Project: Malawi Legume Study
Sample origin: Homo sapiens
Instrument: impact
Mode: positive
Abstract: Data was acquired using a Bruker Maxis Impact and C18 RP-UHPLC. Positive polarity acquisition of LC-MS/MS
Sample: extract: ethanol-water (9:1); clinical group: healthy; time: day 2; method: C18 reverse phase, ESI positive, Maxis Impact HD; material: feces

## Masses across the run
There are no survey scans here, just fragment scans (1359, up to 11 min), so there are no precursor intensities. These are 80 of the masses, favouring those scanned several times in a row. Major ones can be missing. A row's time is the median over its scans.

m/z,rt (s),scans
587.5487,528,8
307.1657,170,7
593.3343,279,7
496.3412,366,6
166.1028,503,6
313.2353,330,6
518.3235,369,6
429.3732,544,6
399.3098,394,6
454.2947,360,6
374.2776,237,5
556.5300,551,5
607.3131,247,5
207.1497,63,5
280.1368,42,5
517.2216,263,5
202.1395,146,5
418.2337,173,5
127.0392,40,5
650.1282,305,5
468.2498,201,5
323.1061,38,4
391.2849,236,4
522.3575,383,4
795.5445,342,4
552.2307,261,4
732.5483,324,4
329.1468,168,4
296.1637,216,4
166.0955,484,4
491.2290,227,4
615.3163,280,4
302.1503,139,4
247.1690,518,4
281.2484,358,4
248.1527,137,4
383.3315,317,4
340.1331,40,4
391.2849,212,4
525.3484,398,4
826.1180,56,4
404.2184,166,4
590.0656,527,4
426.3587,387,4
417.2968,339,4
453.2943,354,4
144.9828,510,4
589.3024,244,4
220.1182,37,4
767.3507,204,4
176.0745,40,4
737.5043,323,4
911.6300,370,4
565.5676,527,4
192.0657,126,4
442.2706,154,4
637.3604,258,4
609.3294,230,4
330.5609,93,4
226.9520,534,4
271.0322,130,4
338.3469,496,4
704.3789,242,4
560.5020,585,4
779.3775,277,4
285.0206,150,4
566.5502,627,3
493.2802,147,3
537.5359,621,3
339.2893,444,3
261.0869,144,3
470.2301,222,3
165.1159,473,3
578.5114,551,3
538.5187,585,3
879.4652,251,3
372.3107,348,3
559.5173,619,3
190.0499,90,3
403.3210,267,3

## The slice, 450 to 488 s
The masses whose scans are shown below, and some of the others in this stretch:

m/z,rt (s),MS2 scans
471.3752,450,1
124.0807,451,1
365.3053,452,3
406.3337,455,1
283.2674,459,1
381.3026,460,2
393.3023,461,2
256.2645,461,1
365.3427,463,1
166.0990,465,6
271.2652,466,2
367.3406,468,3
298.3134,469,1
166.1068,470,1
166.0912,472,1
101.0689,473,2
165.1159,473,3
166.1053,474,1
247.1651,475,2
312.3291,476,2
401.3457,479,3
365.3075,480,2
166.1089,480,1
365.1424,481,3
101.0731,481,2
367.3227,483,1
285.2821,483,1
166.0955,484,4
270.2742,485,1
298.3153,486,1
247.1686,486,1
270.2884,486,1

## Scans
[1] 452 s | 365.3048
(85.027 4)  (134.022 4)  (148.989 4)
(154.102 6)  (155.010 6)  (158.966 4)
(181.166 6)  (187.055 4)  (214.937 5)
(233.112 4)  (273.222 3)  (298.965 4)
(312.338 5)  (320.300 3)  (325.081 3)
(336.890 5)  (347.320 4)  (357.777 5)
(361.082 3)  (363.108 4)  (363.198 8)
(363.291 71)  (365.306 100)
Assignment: Ion formula probably C23H41O3+. A better scan would help confirm this.

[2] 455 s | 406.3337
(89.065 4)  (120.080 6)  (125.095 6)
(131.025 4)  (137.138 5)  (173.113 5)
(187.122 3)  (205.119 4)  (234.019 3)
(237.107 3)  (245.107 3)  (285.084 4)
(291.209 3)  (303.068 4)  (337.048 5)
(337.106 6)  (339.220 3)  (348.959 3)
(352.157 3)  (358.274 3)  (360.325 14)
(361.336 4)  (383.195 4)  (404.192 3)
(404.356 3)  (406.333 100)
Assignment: Assigned ions: 360.325 C24H42NO+, 120.080 C8H10N+. Ion formula probably C25H44NO3+.

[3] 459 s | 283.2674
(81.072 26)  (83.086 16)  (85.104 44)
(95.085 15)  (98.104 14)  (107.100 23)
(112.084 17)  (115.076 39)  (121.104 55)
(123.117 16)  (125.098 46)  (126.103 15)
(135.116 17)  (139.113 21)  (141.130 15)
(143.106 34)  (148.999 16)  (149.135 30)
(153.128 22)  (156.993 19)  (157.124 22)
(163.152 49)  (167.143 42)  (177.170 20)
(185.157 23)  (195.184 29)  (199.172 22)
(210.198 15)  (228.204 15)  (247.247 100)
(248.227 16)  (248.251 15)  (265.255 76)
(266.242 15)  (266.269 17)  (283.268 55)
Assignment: Neutral losses: NH3 to 266.242, 2 H2O to 247.247. Fragments with one fitting formula: 83.086 C6H11+. No confident formula. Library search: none.

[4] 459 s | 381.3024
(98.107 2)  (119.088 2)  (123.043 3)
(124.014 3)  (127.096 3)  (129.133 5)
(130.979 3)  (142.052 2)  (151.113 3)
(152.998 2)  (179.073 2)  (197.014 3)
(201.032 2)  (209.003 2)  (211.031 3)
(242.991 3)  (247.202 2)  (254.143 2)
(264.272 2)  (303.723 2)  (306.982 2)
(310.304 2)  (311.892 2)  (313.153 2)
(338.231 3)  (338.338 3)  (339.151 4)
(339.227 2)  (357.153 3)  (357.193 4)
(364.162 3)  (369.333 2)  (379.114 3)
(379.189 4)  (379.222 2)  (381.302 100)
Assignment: Ion formula probably C23H41O4+. A better scan would help confirm this.

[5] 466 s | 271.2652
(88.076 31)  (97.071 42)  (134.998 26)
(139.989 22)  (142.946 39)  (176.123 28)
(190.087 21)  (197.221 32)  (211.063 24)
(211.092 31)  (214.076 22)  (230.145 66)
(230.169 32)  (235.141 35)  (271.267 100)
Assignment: Ion formula probably C17H35O2+. A better scan would help confirm this.

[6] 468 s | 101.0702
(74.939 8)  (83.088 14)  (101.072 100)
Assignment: Ion formula C4H9N2O+; adduct and structure open. A better scan would help confirm this.

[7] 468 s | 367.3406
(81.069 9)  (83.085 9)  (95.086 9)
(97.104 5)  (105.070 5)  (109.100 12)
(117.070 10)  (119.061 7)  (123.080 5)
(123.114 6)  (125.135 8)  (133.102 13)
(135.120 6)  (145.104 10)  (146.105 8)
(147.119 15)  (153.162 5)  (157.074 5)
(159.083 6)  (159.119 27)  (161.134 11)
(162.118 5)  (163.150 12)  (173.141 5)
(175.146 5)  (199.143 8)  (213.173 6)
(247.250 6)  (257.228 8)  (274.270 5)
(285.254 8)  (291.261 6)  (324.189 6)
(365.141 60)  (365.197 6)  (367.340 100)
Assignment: Fragments with one fitting formula: 161.134 C12H17+, 133.102 C10H13+, 117.070 C9H9+, 95.086 C7H11+, 83.085 C6H11+. No confident formula. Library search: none.

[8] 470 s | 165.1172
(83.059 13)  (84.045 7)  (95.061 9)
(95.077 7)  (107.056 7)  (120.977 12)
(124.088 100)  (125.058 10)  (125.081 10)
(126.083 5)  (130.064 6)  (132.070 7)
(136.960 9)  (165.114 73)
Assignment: No confident formula. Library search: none.

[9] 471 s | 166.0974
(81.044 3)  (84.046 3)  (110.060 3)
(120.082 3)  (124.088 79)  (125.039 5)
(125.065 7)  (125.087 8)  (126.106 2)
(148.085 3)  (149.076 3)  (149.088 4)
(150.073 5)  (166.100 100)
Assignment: Neutral losses: C2H2O to 124.088. Candidate ion formulas, none certain: C8H12N3O+, score 0.59. If right, neutral C8H11N3O, [M+H]+. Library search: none.

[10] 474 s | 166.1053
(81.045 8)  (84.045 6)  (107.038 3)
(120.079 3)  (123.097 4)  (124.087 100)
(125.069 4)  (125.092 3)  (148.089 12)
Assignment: No confident formula. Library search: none.

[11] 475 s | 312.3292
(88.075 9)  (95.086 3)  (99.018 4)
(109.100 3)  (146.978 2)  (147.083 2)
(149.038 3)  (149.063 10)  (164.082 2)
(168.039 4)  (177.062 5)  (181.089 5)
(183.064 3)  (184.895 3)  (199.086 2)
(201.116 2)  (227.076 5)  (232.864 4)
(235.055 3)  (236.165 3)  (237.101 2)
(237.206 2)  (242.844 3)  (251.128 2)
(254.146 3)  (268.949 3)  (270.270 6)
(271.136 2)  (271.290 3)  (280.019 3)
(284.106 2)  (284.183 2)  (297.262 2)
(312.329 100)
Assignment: Ion formula probably C20H42NO+. A better scan would help confirm this.

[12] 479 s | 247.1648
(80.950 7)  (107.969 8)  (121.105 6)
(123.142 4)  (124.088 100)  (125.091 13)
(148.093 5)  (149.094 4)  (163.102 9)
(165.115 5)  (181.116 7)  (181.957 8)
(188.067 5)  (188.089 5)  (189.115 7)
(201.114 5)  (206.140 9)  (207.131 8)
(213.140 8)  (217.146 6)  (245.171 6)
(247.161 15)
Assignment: Ion formula probably C12H19N6+. A better scan would help confirm this. (p = 0.85)

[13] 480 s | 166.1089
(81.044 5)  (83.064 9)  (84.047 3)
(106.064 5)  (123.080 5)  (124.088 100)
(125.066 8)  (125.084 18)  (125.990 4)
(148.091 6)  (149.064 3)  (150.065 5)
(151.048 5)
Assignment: Fragments with one fitting formula: 81.044 C4H5N2+. Candidate ion formulas, none certain: C7H12N5+, score 0.35. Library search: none.

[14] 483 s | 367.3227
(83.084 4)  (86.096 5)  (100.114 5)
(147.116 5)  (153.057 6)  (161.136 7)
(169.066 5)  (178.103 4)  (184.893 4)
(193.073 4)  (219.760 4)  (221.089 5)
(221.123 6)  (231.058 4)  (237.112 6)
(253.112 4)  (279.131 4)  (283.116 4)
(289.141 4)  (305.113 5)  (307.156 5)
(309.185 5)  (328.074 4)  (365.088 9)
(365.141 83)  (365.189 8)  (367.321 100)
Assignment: Ion formula probably C23H43O3+. A better scan would help confirm this.

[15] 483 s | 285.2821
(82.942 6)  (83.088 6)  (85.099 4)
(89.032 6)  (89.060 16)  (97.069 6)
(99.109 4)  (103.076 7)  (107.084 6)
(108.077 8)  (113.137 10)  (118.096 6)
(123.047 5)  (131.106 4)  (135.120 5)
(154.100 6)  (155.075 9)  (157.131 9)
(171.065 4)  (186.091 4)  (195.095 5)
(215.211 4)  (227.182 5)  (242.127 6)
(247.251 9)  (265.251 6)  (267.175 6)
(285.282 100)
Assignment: Fragments with one fitting formula: 103.076 C5H11O2+. No confident formula. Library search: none.

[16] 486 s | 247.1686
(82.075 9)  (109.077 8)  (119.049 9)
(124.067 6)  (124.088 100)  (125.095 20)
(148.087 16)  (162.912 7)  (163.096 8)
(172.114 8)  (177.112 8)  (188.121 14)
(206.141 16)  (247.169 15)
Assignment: Ion formula probably C12H19N6+. A better scan would help confirm this. (p = 0.84)

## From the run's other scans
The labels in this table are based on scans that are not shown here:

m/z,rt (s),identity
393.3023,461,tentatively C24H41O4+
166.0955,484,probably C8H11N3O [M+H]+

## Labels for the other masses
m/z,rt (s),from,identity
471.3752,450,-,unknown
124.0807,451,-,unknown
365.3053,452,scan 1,tentatively C23H41O3+
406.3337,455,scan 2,tentatively C25H44NO3+
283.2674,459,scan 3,unknown
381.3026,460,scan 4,tentatively C23H41O4+
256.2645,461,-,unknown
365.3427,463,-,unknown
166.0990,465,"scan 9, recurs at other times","unknown (perhaps background, or a peak's tail)"
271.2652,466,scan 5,tentatively C17H35O2+
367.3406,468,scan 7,unknown
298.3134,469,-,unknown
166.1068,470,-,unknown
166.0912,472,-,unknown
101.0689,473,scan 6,probably C4H9N2O+
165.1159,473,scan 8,unknown
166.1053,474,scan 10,unknown
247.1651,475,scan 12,tentatively C12H19N6+
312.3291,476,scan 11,tentatively C20H42NO+
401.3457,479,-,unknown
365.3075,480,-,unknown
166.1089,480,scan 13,unknown
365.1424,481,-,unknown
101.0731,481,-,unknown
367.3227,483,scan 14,tentatively C23H43O3+
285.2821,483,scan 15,unknown
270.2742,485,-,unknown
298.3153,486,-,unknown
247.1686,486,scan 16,tentatively C12H19N6+
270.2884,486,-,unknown